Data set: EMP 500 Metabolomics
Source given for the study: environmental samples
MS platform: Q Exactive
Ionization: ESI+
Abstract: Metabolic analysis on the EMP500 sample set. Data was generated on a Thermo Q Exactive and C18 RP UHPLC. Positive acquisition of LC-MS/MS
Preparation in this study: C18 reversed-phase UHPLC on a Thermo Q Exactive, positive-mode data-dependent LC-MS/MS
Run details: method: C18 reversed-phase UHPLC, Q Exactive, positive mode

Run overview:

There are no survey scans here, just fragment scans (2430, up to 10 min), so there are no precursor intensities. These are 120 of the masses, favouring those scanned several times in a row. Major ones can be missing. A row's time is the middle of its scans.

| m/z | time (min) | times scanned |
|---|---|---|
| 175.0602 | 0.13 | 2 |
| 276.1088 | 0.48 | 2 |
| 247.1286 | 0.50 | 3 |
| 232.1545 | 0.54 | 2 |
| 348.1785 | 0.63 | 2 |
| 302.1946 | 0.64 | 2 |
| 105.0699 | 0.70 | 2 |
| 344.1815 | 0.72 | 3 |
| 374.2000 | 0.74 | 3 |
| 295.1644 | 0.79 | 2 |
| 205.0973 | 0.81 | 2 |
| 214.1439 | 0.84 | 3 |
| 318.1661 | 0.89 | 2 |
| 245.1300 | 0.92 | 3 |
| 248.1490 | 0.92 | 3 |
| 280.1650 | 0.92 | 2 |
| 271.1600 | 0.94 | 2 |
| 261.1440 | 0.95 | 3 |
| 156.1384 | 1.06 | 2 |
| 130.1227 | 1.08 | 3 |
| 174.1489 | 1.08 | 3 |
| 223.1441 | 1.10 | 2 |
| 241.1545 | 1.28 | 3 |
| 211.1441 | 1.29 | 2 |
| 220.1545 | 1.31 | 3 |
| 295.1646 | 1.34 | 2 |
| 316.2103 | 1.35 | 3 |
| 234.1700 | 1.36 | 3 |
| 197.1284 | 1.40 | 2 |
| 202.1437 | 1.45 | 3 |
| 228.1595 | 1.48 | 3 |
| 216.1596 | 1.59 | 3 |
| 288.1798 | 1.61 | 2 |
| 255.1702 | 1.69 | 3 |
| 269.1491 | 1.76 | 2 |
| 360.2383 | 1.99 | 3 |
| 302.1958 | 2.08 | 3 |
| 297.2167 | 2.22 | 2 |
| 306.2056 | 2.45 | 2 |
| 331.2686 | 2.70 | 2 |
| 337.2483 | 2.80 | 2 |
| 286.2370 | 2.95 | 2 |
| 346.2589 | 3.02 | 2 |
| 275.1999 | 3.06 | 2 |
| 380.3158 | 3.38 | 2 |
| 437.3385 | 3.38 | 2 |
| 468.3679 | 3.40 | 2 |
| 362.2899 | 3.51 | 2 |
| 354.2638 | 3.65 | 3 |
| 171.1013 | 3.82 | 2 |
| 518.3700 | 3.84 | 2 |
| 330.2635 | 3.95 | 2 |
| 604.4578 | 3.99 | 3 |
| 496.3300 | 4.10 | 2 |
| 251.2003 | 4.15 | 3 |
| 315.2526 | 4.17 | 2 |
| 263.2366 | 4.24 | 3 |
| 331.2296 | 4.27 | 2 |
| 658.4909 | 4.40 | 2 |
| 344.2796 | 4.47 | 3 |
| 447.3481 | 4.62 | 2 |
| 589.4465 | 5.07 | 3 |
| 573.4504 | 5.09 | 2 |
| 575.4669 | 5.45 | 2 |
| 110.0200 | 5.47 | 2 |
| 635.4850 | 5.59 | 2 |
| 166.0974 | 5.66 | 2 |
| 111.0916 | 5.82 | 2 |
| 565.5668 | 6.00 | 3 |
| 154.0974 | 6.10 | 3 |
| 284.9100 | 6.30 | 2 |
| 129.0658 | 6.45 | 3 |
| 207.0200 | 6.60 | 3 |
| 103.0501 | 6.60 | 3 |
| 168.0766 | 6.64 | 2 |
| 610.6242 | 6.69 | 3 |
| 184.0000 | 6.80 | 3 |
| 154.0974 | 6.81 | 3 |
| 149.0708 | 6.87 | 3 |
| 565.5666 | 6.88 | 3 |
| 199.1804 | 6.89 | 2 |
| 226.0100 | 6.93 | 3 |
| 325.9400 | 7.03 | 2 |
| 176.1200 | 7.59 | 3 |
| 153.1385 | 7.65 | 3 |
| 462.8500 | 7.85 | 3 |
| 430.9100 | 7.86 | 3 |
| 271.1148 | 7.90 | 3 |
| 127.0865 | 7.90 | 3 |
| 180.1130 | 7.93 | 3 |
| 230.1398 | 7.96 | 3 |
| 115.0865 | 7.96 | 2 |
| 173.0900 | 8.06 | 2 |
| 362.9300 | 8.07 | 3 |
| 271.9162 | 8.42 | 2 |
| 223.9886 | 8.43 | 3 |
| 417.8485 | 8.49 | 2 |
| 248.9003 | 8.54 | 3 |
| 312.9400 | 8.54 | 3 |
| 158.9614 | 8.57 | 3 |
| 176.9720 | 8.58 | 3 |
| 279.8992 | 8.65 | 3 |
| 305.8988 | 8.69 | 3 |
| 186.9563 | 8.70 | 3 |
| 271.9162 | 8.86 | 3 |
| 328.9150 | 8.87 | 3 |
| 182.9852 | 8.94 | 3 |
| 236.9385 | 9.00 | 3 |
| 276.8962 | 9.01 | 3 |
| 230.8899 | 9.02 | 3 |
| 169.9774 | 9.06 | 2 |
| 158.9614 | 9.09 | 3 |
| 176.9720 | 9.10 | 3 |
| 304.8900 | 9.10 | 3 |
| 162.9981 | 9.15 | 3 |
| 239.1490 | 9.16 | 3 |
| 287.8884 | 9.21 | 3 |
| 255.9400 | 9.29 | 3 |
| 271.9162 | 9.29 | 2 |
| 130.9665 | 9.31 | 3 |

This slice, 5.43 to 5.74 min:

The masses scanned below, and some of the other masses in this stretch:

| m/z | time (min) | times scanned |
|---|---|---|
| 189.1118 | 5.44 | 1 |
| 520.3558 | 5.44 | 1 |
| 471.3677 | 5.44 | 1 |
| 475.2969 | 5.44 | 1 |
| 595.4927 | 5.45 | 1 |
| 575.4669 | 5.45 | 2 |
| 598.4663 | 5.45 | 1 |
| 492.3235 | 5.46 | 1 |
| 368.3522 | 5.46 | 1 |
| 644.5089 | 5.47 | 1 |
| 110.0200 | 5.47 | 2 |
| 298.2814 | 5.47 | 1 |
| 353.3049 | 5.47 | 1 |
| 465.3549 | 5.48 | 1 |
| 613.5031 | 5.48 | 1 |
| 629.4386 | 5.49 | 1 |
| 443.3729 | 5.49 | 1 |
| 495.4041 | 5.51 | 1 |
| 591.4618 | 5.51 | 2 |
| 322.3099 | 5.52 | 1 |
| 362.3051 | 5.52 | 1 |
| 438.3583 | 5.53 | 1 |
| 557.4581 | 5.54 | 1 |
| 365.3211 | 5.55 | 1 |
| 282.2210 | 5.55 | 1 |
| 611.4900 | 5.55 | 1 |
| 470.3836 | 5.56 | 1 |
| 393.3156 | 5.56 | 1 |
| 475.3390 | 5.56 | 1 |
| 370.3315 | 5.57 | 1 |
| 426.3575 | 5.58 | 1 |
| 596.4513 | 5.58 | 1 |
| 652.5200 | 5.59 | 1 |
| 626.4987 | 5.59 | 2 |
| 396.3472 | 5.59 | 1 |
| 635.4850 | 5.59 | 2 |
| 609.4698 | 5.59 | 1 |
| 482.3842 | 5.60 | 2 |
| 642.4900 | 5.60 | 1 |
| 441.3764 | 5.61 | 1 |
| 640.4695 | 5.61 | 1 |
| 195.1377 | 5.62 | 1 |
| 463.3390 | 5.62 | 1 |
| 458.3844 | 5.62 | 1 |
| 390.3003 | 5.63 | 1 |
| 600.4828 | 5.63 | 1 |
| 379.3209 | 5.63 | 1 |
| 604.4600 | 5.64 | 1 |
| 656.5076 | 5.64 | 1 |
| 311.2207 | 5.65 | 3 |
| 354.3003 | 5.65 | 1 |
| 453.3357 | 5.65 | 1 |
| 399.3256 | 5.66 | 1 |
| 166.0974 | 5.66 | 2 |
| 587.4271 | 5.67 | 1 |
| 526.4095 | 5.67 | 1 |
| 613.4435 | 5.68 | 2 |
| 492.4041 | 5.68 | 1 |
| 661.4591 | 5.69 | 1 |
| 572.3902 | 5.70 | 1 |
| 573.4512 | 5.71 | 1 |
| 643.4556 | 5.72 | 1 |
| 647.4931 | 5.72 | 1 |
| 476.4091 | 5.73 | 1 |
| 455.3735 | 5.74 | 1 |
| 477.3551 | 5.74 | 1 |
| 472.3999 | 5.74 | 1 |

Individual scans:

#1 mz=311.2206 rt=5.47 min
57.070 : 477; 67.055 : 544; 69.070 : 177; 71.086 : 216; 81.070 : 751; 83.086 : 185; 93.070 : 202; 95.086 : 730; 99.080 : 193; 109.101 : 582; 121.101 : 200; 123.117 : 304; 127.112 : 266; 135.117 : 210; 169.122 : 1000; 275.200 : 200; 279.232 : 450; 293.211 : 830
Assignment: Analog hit: FA 18:2;O | [M+H-H2O]+ | delta +31.9898 | +O2. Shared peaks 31, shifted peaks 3. Ion formula C18H31O4+. Probably two more oxygens; the site is not known. The formula is firmer than the structure.
Peaks: 57.070 C4H9+ | 67.055 C5H7+ | 69.070 C5H9+ | 71.086 C5H11+ | 81.070 C6H9+ | 83.086 C6H11+ | 93.070 C7H9+ | 95.086 C7H11+ | 99.080 C6H11O+ | 109.101 C8H13+ | 123.117 C9H15+ (loss of C9H16O4) | 135.117 C10H15+ (loss of C8H16O4) | 169.122 C10H17O2+ (loss of C8H14O2) | 275.200 C18H27O2+ (loss of 2 H2O) | 293.211 C18H29O3+ (loss of H2O)

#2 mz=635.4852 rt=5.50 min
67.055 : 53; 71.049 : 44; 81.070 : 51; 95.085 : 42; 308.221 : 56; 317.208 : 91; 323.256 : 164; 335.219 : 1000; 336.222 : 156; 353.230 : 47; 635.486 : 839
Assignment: Ion formula probably C36H68NaO7+. Estimated probability 0.57.
Peaks: 67.055 C5H7+ | 71.049 C4H7O+ | 81.070 C6H9+ | 95.085 C7H11+ | 317.208 C18H30NaO3+ | 323.256 C18H36NaO3+ | 335.219 C18H32NaO4+ | 353.230 C18H34NaO5+ | 635.486 C36H68NaO7+ precursor

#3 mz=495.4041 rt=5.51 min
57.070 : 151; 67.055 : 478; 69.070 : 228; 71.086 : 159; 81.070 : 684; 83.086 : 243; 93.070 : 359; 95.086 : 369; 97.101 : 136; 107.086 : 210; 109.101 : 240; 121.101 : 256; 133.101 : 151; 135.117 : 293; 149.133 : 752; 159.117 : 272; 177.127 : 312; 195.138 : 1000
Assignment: Ion formula probably C30H55O5+. Estimated probability 0.82.
Peaks: 57.070 C4H9+ | 67.055 C5H7+ | 69.070 C5H9+ | 71.086 C5H11+ | 81.070 C6H9+ | 83.086 C6H11+ | 93.070 C7H9+ | 95.086 C7H11+ | 97.101 C7H13+ | 107.086 C8H11+ | 109.101 C8H13+ | 133.101 C10H13+ | 135.117 C10H15+ | 149.133 C11H17+ | 159.117 C12H15+ | 177.127 C12H17O+ | 195.138 C12H19O2+

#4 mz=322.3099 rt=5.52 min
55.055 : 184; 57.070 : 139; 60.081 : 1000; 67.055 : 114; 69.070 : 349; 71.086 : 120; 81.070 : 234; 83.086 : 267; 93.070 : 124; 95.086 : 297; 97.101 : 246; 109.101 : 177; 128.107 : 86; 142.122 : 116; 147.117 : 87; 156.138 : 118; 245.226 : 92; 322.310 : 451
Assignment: [M+H]+ of C21H39NO; a weak lead is N-propan-2-yloctadeca-9,12-dienamide, CCCCCC=CCC=CCCCCCCCC(=O)NC(C)C or something close to it. Estimated probability 0.51.
Peaks: 55.055 C4H7+ | 57.070 C4H9+ | 60.081 C3H10N+ | 67.055 C5H7+ | 69.070 C5H9+ | 71.086 C5H11+ | 81.070 C6H9+ | 83.086 C6H11+ | 93.070 C7H9+ | 95.086 C7H11+ | 97.101 C7H13+ | 109.101 C8H13+ | 128.107 C7H14NO+ (loss of C14H26) | 142.122 C8H16NO+ (loss of C13H24) | 147.117 C11H15+ | 156.138 C9H18NO+ (loss of C12H22) | 245.226 C18H29+ | 322.310 C21H40NO+ precursor
Candidates for C21H39NO [M+H]+, with the chance of each: N-propan-2-yloctadeca-9,12-dienamide, CCCCCC=CCC=CCCCCCCCC(=O)NC(C)C: 28% | N-propyloctadeca-9,12-dienamide, CCCCCC=CCC=CCCCCCCCC(=O)NCCC: 4% | other: 68%

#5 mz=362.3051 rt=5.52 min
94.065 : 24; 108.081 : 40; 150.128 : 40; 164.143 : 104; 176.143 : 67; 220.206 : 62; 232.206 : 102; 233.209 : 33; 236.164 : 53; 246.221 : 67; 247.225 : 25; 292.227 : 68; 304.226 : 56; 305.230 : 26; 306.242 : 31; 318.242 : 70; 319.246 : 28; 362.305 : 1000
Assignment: Composition C23H40NO2+; not identified further. Estimated probability 0.99.
Peaks: 94.065 C6H8N+ | 108.081 C7H10N+ | 150.128 C10H16N+ | 164.143 C11H18N+ (loss of C12H22O2) | 176.143 C12H18N+ (loss of C11H22O2) | 220.206 C15H26N+ (loss of C8H14O2) | 232.206 C16H26N+ (loss of C7H14O2) | 236.164 C14H22NO2+ (loss of C9H18) | 246.221 C17H28N+ (loss of C6H12O2) | 292.227 C18H30NO2+ (loss of C5H10) | 304.226 C19H30NO2+ (loss of C4H10) | 306.242 C19H32NO2+ (loss of C4H8) | 318.242 C20H32NO2+ (loss of C3H8) | 362.305 C23H40NO2+ precursor

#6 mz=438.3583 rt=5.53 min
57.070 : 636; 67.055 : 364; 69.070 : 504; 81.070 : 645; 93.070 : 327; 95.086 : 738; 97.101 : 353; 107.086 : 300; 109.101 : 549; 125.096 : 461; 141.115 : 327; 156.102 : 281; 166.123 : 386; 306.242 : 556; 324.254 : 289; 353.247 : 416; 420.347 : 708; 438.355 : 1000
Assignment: Ion formula probably C26H48NO4+. Estimated probability 0.83.
Peaks: 57.070 C4H9+ | 67.055 C5H7+ | 69.070 C5H9+ | 81.070 C6H9+ | 93.070 C7H9+ | 95.086 C7H11+ | 97.101 C7H13+ | 107.086 C8H11+ | 109.101 C8H13+ | 125.096 C8H13O+ | 156.102 C8H14NO2+ | 166.123 C10H16NO+ | 306.242 C19H32NO2+ (loss of C7H16O2) | 324.254 C19H34NO3+ (loss of C7H14O) | 420.347 C26H46NO3+ (loss of H2O) | 438.355 C26H48NO4+ precursor

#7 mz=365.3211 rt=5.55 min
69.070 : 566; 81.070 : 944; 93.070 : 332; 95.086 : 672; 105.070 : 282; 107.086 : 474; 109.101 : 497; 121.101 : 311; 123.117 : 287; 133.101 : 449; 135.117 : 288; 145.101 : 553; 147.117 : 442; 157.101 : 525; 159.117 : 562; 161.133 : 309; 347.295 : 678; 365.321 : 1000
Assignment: Composition C27H41+; not identified further. Estimated probability 0.99. Likely class: Steroids and steroid derivatives.
Peaks: 69.070 C5H9+ | 81.070 C6H9+ | 93.070 C7H9+ | 95.086 C7H11+ | 105.070 C8H9+ | 107.086 C8H11+ | 109.101 C8H13+ | 123.117 C9H15+ | 133.101 C10H13+ | 135.117 C10H15+ | 145.101 C11H13+ | 147.117 C11H15+ | 157.101 C12H13+ | 159.117 C12H15+ | 161.133 C12H17+ | 365.321 C27H41+ precursor
Candidates for C27H44O2 [M+H-2H2O]+, with the chance of each: CC(C)=CCCC(C)C1CCC2C3C(O)C=C4CC(O)CCC4(C)C3CCC12C: 9% | cholesta-5,7-dien-3beta,25-diol, CC(CCCC(C)(C)O)C1CCC2C3=CC=C4CC(O)CCC4(C)C3CCC21C: 4% | other: 87%

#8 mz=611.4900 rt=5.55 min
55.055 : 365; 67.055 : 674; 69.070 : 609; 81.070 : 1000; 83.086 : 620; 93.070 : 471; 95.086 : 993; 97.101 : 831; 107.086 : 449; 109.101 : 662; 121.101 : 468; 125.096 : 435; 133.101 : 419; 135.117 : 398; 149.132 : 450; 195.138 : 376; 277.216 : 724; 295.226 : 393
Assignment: Ion formula probably C36H67O7+. Estimated probability 0.77.
Peaks: 55.055 C4H7+ | 67.055 C5H7+ | 69.070 C5H9+ | 81.070 C6H9+ | 83.086 C6H11+ | 93.070 C7H9+ | 95.086 C7H11+ | 97.101 C7H13+ | 107.086 C8H11+ | 109.101 C8H13+ | 125.096 C8H13O+ | 133.101 C10H13+ | 135.117 C10H15+ | 149.132 C11H17+ | 195.138 C12H19O2+ | 277.216 C18H29O2+ | 295.226 C18H31O3+
Candidates for C36H68O8 [M+H-H2O]+, with the chance of each: CCCCCC=CCC(O)C(O)CCCCCCCC(=O)OC(CCCCCCCC(=O)O)C(O)CCCCCCCCO (in silico): 7% | CCCCCC=CCC(O)C(O)CCCCCCCC(=O)OC(CCCCCCCC(=O)O)C(O)CC(O)CCCCCC (in silico): 6% | other: 87%

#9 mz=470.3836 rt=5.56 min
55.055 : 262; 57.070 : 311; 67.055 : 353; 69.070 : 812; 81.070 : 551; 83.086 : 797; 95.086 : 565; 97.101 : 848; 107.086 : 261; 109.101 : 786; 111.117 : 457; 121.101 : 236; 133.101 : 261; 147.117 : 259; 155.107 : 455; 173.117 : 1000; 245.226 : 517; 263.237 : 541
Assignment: Ion formula probably C27H52NO5+. Estimated probability 0.64.
Peaks: 55.055 C4H7+ | 57.070 C4H9+ | 67.055 C5H7+ | 69.070 C5H9+ | 81.070 C6H9+ | 83.086 C6H11+ | 95.086 C7H11+ | 97.101 C7H13+ | 107.086 C8H11+ | 109.101 C8H13+ | 111.117 C8H15+ | 133.101 C10H13+ | 147.117 C11H15+ | 155.107 C9H15O2+ | 173.117 C9H17O3+ | 245.226 C18H29+ | 263.237 C18H31O+

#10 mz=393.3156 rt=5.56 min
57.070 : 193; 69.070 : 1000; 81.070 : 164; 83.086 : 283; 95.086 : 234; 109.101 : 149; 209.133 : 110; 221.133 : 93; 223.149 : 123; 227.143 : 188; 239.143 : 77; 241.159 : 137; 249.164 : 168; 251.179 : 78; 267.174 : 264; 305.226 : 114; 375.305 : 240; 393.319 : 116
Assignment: Composition C28H41O+; not identified further. Estimated probability 0.96.
Peaks: 57.070 C4H9+ | 69.070 C5H9+ | 81.070 C6H9+ | 83.086 C6H11+ | 95.086 C7H11+ | 109.101 C8H13+ | 209.133 C16H17+ (loss of C12H24O) | 221.133 C17H17+ (loss of C11H24O) | 223.149 C17H19+ (loss of C11H22O) | 227.143 C16H19O+ (loss of C12H22) | 239.143 C17H19O+ (loss of C11H22) | 241.159 C17H21O+ (loss of C11H20) | 249.164 C19H21+ (loss of C9H20O) | 251.179 C19H23+ (loss of C9H18O) | 267.174 C19H23O+ (loss of C9H18) | 305.226 C23H29+ (loss of C5H12O) | 375.305 C28H39+ (loss of H2O) | 393.319 C28H41O+ precursor

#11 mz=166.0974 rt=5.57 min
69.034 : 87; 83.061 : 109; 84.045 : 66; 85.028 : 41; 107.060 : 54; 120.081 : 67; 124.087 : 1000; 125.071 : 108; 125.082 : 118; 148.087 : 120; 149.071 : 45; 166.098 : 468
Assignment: Likely formula C8H11N3O ([M+H]+, ion C8H12N3O+). Estimated probability 0.87.
Peaks: 69.034 C4H5O+ (loss of C4H7N3) | 83.061 C4H7N2+ (loss of C4H5NO) | 84.045 C4H6NO+ (loss of C4H6N2) | 107.060 C6H7N2+ (loss of C2H5NO) | 124.087 C6H10N3+ (loss of C2H2O) | 125.071 C6H9N2O+ (loss of C2H3N) | 148.087 C8H10N3+ (loss of H2O) | 149.071 C8H9N2O+ (loss of NH3) | 166.098 C8H12N3O+ precursor
Candidates for C8H11N3O [M+H]+, with the chance of each: N-(2,5-dimethylpyrimidin-4-yl)acetamide, CC(=O)Nc1nc(C)ncc1C (in silico): 9% | CC(=O)Nc1cnc(C)nc1C (in silico): 4% | CC(=O)Nc1nc(C)cnc1C (in silico): 4% | other: 83%

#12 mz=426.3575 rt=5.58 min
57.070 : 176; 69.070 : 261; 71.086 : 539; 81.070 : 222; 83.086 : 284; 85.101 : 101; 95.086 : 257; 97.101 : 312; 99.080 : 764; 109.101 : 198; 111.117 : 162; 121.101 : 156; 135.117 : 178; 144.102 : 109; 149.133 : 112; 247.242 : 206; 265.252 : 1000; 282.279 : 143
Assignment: Composition C25H48NO4+; not identified further. Estimated probability 0.99.
Peaks: 57.070 C4H9+ | 69.070 C5H9+ | 71.086 C5H11+ | 81.070 C6H9+ | 83.086 C6H11+ | 85.101 C6H13+ | 95.086 C7H11+ | 97.101 C7H13+ | 99.080 C6H11O+ | 109.101 C8H13+ | 111.117 C8H15+ | 135.117 C10H15+ | 144.102 C7H14NO2+ | 149.133 C11H17+ | 247.242 C18H31+ (loss of C7H17NO4) | 265.252 C18H33O+ (loss of C7H15NO3) | 282.279 C18H36NO+ (loss of C7H12O3)

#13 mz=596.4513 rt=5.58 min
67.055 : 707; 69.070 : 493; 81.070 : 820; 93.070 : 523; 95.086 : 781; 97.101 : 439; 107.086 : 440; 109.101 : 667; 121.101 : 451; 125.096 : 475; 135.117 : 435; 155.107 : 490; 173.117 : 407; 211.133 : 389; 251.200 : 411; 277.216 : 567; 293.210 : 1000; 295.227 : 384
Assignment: Ion formula probably C34H62NO7+. Estimated probability 0.76.
Peaks: 67.055 C5H7+ | 69.070 C5H9+ | 81.070 C6H9+ | 93.070 C7H9+ | 95.086 C7H11+ | 97.101 C7H13+ | 107.086 C8H11+ | 109.101 C8H13+ | 125.096 C8H13O+ | 135.117 C10H15+ | 155.107 C9H15O2+ | 173.117 C9H17O3+ | 211.133 C12H19O3+ | 251.200 C16H27O2+ | 277.216 C18H29O2+ | 293.210 C18H29O3+ | 295.227 C18H31O3+

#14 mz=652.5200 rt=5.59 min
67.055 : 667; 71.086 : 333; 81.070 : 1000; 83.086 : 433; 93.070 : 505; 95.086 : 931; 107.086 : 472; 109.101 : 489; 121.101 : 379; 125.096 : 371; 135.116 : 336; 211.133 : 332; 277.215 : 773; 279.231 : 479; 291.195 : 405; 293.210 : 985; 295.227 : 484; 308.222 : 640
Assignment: Small ions: 135.116 C10H15+, 125.096 C8H13O+, 109.101 C8H13+, 107.086 C8H11+, 95.086 C7H11+, 93.070 C7H9+, 83.086 C6H11+, 81.070 C6H9+, 71.086 C5H11+, 67.055 C5H7+. No confident formula. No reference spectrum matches.

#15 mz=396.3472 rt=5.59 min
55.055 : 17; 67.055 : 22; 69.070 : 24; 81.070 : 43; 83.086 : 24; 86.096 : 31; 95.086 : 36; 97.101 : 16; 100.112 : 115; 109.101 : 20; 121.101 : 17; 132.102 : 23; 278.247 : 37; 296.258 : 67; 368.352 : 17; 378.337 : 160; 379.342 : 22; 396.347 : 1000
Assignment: Composition C24H46NO3+; not identified further. Estimated probability 0.99.
Peaks: 55.055 C4H7+ | 67.055 C5H7+ | 69.070 C5H9+ | 81.070 C6H9+ | 83.086 C6H11+ | 86.096 C5H12N+ | 95.086 C7H11+ | 97.101 C7H13+ | 100.112 C6H14N+ | 109.101 C8H13+ | 132.102 C6H14NO2+ | 278.247 C18H32NO+ (loss of C6H14O2) | 296.258 C18H34NO2+ (loss of C6H12O) | 368.352 C23H46NO2+ (loss of CO) | 378.337 C24H44NO2+ (loss of H2O) | 396.347 C24H46NO3+ precursor

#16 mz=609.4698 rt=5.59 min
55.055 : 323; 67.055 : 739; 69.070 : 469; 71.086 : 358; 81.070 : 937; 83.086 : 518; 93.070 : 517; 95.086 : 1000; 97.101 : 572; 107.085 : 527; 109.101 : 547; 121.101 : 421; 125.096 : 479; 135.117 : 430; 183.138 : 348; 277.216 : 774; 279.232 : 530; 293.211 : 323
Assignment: Likely formula C36H64O7 ([M+H]+, ion C36H65O7+). This ion alone may not settle the call. Estimated probability 0.78.
Peaks: 55.055 C4H7+ | 67.055 C5H7+ | 69.070 C5H9+ | 71.086 C5H11+ | 81.070 C6H9+ | 83.086 C6H11+ | 93.070 C7H9+ | 95.086 C7H11+ | 97.101 C7H13+ | 107.085 C8H11+ | 109.101 C8H13+ | 125.096 C8H13O+ | 135.117 C10H15+ | 183.138 C11H19O2+ | 277.216 C18H29O2+ | 279.232 C18H31O2+ | 293.211 C18H29O3+

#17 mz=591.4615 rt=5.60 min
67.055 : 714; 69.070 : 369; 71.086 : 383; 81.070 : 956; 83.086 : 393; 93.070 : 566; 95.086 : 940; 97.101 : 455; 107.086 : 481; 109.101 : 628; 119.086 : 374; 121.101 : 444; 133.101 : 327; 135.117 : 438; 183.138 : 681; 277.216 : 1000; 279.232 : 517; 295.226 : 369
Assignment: Composition C36H63O6+; not identified further. Estimated probability 0.99.
Peaks: 67.055 C5H7+ | 69.070 C5H9+ | 71.086 C5H11+ | 81.070 C6H9+ | 83.086 C6H11+ | 93.070 C7H9+ | 95.086 C7H11+ | 97.101 C7H13+ | 107.086 C8H11+ | 109.101 C8H13+ | 119.086 C9H11+ | 133.101 C10H13+ | 135.117 C10H15+ | 183.138 C11H19O2+ | 277.216 C18H29O2+ | 279.232 C18H31O2+ | 295.226 C18H31O3+

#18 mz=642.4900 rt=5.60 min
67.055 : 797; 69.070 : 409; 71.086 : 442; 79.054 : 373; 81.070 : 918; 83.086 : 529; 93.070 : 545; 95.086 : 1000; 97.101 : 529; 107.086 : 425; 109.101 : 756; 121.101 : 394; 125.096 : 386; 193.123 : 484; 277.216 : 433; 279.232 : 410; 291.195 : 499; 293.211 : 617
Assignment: Ion formula probably C36H68NO8+. Estimated probability 0.69.
Peaks: 67.055 C5H7+ | 69.070 C5H9+ | 71.086 C5H11+ | 79.054 C6H7+ | 81.070 C6H9+ | 83.086 C6H11+ | 93.070 C7H9+ | 95.086 C7H11+ | 97.101 C7H13+ | 107.086 C8H11+ | 109.101 C8H13+ | 125.096 C8H13O+ | 193.123 C12H17O2+ | 277.216 C18H29O2+ | 279.232 C18H31O2+ | 291.195 C18H27O3+ | 293.211 C18H29O3+

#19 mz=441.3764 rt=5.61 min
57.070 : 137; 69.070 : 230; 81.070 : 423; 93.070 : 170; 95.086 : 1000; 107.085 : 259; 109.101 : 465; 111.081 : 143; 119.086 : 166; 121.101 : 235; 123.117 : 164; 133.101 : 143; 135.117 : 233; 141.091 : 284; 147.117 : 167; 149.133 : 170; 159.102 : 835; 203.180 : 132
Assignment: Small ions: 159.102 C8H15O3+, 149.133 C11H17+, 147.117 C11H15+, 135.117 C10H15+, 133.101 C10H13+, 123.117 C9H15+, 119.086 C9H11+, 109.101 C8H13+, 107.085 C8H11+, 95.086 C7H11+, 93.070 C7H9+, 81.070 C6H9+, 69.070 C5H9+, 57.070 C4H9+. No confident formula. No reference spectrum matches.

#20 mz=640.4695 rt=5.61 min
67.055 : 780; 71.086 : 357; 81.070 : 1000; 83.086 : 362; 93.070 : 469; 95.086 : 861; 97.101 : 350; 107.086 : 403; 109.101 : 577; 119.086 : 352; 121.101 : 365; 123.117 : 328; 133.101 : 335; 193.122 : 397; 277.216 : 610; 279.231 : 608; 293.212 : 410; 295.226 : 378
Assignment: Small ions: 133.101 C10H13+, 123.117 C9H15+, 119.086 C9H11+, 109.101 C8H13+, 107.086 C8H11+, 97.101 C7H13+, 95.086 C7H11+, 93.070 C7H9+, 83.086 C6H11+, 81.070 C6H9+, 71.086 C5H11+, 67.055 C5H7+. Ranked ion formulas (unconfirmed): C36H67NO6P+, score 0.49. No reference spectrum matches.

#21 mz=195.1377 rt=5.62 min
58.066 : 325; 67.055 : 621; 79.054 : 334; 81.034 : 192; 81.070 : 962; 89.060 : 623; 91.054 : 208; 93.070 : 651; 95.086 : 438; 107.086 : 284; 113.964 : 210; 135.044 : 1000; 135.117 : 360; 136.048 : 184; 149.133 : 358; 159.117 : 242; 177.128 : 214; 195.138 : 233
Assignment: Composition C12H19O2+; not identified further. Estimated probability 1.00.
Peaks: 67.055 C5H7+ (loss of C7H12O2) | 79.054 C6H7+ (loss of C6H12O2) | 81.034 C5H5O+ (loss of C7H14O) | 81.070 C6H9+ (loss of C6H10O2) | 91.054 C7H7+ (loss of C5H12O2) | 93.070 C7H9+ (loss of C5H10O2) | 95.086 C7H11+ (loss of C5H8O2) | 107.086 C8H11+ (loss of C4H8O2) | 135.117 C10H15+ (loss of C2H4O2) | 149.133 C11H17+ (loss of CH2O2) | 159.117 C12H15+ (loss of 2 H2O) | 177.128 C12H17O+ (loss of H2O) | 195.138 C12H19O2+ precursor

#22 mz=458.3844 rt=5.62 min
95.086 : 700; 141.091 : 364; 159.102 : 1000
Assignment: Ion formula probably C26H52NO5+. Estimated probability 0.59.
Peaks: 95.086 C7H11+ | 141.091 C8H13O2+ | 159.102 C8H15O3+

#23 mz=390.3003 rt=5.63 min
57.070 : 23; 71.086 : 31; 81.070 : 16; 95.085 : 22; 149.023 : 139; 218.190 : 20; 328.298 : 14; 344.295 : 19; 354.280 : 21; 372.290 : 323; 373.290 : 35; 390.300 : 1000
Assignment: Composition C24H40NO3+; not identified further. Estimated probability 0.99.
Peaks: 57.070 C4H9+ | 71.086 C5H11+ | 81.070 C6H9+ | 95.085 C7H11+ | 149.023 C8H5O3+ | 218.190 C15H24N+ (loss of C9H16O3) | 344.295 C23H38NO+ (loss of CH2O2) | 354.280 C24H36NO+ (loss of 2 H2O) | 372.290 C24H38NO2+ (loss of H2O) | 390.300 C24H40NO3+ precursor

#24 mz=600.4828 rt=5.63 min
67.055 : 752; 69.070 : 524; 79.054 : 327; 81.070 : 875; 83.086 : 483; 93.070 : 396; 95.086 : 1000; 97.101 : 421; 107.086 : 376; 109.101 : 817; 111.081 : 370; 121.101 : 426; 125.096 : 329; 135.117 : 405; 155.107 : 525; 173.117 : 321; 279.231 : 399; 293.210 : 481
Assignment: Composition C34H66NO7+; not identified further. Estimated probability 0.92.
Peaks: 67.055 C5H7+ | 69.070 C5H9+ | 79.054 C6H7+ | 81.070 C6H9+ | 83.086 C6H11+ | 93.070 C7H9+ | 95.086 C7H11+ | 97.101 C7H13+ | 107.086 C8H11+ | 109.101 C8H13+ | 111.081 C7H11O+ | 125.096 C8H13O+ | 135.117 C10H15+ | 155.107 C9H15O2+ | 173.117 C9H17O3+ | 279.231 C18H31O2+ | 293.210 C18H29O3+

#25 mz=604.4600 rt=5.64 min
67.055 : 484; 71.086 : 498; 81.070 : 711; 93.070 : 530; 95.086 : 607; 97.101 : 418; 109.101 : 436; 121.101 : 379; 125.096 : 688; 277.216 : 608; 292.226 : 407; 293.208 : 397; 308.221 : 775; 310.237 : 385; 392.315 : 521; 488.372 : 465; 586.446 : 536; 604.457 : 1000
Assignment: Small ions: 125.096 C8H13O+, 109.101 C8H13+, 97.101 C7H13+, 95.086 C7H11+, 93.070 C7H9+, 81.070 C6H9+, 71.086 C5H11+, 67.055 C5H7+. No confident formula. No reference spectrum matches.

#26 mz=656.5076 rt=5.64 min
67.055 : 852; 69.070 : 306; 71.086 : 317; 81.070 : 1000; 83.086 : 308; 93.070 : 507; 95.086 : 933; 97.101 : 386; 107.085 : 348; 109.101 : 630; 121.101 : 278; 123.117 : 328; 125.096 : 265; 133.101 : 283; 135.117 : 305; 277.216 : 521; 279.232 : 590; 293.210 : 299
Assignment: Likely formula C37H66O8 ([M+NH4]+, ion C37H70NO8+). Estimated probability 0.76.
Peaks: 67.055 C5H7+ | 69.070 C5H9+ | 71.086 C5H11+ | 81.070 C6H9+ | 83.086 C6H11+ | 93.070 C7H9+ | 95.086 C7H11+ | 97.101 C7H13+ | 107.085 C8H11+ | 109.101 C8H13+ | 123.117 C9H15+ | 125.096 C8H13O+ | 133.101 C10H13+ | 135.117 C10H15+ | 277.216 C18H29O2+ | 279.232 C18H31O2+ | 293.210 C18H29O3+

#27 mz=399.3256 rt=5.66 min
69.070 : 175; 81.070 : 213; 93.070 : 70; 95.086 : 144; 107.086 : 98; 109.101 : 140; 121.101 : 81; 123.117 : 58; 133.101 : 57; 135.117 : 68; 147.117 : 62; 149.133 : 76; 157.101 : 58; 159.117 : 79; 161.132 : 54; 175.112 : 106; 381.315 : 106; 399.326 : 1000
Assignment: Composition C27H43O2+; not identified further. Estimated probability 0.98.
Peaks: 69.070 C5H9+ | 81.070 C6H9+ | 93.070 C7H9+ | 95.086 C7H11+ | 107.086 C8H11+ | 109.101 C8H13+ | 123.117 C9H15+ | 133.101 C10H13+ | 135.117 C10H15+ | 147.117 C11H15+ | 149.133 C11H17+ | 157.101 C12H13+ | 159.117 C12H15+ | 161.132 C12H17+ | 175.112 C12H15O+ | 381.315 C27H41O+ (loss of H2O) | 399.326 C27H43O2+ precursor

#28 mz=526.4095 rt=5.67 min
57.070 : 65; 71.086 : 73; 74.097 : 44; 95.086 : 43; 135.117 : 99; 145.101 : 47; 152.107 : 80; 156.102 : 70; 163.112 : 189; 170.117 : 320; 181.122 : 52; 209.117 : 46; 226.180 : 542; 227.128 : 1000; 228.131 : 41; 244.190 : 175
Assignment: Ion formula probably C30H56NO6+. Estimated probability 0.59.
Peaks: 57.070 C4H9+ | 71.086 C5H11+ | 74.097 C4H12N+ | 95.086 C7H11+ | 135.117 C10H15+ | 145.101 C11H13+ | 152.107 C9H14NO+ | 156.102 C8H14NO2+ | 163.112 C11H15O+ | 170.117 C9H16NO2+ | 181.122 C11H17O2+ | 209.117 C12H17O3+ | 226.180 C13H24NO2+ | 227.128 C12H19O4+ | 244.190 C13H26NO3+

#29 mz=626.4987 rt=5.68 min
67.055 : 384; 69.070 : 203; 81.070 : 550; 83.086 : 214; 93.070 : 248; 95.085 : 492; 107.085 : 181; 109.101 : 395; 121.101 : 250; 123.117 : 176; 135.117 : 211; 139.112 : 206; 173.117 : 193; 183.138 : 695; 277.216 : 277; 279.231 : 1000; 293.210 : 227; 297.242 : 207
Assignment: Comes out with scan 16, and the two masses fit one molecule, C36H64O7, as [M+H]+ there and [M+NH4]+ here. So this ion is probably C36H68NO7+.
Peaks: 67.055 C5H7+ | 69.070 C5H9+ | 81.070 C6H9+ | 83.086 C6H11+ | 93.070 C7H9+ | 95.085 C7H11+ | 107.085 C8H11+ | 109.101 C8H13+ | 123.117 C9H15+ | 135.117 C10H15+ | 139.112 C9H15O+ | 173.117 C9H17O3+ | 183.138 C11H19O2+ | 277.216 C18H29O2+ | 279.231 C18H31O2+ | 293.210 C18H29O3+ | 297.242 C18H33O3+

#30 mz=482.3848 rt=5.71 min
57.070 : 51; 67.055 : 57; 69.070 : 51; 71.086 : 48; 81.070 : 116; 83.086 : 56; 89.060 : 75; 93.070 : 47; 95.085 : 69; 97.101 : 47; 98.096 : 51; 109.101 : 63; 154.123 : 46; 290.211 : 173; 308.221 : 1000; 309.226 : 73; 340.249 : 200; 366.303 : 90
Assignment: Small ions: 109.101 C8H13+, 98.096 C6H12N+, 95.085 C7H11+, 89.060 C4H9O2+, 83.086 C6H11+, 81.070 C6H9+, 69.070 C5H9+, 67.055 C5H7+, 57.070 C4H9+. Ranked ion formulas (unconfirmed): C28H52NO5+, score 0.40. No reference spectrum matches.

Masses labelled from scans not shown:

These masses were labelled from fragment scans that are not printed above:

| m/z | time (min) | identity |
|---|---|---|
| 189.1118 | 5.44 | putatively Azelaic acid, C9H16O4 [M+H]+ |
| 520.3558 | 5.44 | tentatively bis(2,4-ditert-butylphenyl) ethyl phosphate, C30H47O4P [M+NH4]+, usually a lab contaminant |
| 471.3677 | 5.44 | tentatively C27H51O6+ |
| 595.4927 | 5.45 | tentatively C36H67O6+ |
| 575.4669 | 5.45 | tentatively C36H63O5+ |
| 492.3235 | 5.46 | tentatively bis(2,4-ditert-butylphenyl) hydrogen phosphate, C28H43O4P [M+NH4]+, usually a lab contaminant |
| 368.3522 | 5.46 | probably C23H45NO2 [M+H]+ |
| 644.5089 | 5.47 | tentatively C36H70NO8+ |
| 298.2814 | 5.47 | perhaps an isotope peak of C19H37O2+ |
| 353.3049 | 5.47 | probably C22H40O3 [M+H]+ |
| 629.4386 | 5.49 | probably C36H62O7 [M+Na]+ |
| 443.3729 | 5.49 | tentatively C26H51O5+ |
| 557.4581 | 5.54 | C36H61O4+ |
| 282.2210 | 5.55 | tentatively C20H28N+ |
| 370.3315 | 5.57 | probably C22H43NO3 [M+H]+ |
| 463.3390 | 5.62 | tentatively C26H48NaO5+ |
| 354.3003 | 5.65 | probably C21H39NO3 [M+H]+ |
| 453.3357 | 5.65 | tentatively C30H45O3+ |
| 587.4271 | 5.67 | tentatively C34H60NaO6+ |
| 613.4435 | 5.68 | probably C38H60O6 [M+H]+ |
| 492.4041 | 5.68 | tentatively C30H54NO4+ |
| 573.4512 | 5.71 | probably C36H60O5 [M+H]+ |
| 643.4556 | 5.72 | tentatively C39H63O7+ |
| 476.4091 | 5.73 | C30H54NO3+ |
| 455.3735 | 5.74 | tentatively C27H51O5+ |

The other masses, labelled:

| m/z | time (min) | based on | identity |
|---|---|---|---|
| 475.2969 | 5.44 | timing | probably [M+H]+ of the molecule that gives 492.3235 (C28H43O4P), usually a lab contaminant |
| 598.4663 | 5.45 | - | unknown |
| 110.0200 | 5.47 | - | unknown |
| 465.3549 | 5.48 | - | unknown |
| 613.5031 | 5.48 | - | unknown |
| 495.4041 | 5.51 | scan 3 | tentatively C30H55O5+ |
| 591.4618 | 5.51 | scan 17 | C36H63O6+ |
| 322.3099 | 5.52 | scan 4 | tentatively N-propan-2-yloctadeca-9,12-dienamide or an isomer, C21H39NO [M+H]+ |
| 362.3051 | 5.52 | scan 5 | C23H40NO2+ |
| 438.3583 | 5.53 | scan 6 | tentatively C26H48NO4+ |
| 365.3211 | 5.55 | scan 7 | C27H41+ |
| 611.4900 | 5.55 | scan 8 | tentatively C36H67O7+ |
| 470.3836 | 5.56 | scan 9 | tentatively C27H52NO5+ |
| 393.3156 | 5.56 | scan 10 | C28H41O+ |
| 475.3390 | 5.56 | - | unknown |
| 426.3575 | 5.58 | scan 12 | C25H48NO4+ |
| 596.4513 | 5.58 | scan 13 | tentatively C34H62NO7+ |
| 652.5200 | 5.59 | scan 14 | unknown |
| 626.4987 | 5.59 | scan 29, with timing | probably [M+NH4]+ of the molecule that gives 609.4698 (C36H64O7) |
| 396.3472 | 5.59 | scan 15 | C24H46NO3+ |
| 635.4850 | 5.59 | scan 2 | tentatively C36H68NaO7+ |
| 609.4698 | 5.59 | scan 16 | probably C36H64O7 [M+H]+ |
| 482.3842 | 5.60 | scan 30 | unknown |
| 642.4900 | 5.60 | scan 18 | tentatively C36H68NO8+ |
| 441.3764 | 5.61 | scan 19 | unknown |
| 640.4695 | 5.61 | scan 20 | unknown |
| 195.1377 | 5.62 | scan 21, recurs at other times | C12H19O2+ (perhaps background, or a peak's tail) |
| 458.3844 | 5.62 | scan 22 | tentatively C26H52NO5+ |
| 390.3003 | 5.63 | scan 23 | C24H40NO3+ |
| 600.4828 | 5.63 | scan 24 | C34H66NO7+ |
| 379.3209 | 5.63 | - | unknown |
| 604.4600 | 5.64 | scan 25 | unknown |
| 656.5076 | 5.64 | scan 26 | probably C37H66O8 [M+NH4]+ |
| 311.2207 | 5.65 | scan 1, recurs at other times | C18H31O4+ (perhaps background, or a peak's tail) |
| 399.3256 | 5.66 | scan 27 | C27H43O2+ |
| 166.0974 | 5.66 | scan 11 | probably C8H11N3O [M+H]+ |
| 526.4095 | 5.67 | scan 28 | tentatively C30H56NO6+ |
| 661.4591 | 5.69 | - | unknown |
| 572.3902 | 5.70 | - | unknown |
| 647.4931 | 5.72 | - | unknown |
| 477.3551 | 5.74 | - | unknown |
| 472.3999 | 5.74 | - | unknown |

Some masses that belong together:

- At 5.46 min, 2 masses probably come from one molecule, tentatively bis(2,4-ditert-butylphenyl) hydrogen phosphate (C28H43O4P), usually a lab contaminant: 492.3235 [M+NH4]+ and 475.2969 [M+H]+.
- At 5.59 min, 2 masses probably come from one molecule, C36H64O7: 609.4698 [M+H]+ and 626.4987 [M+NH4]+.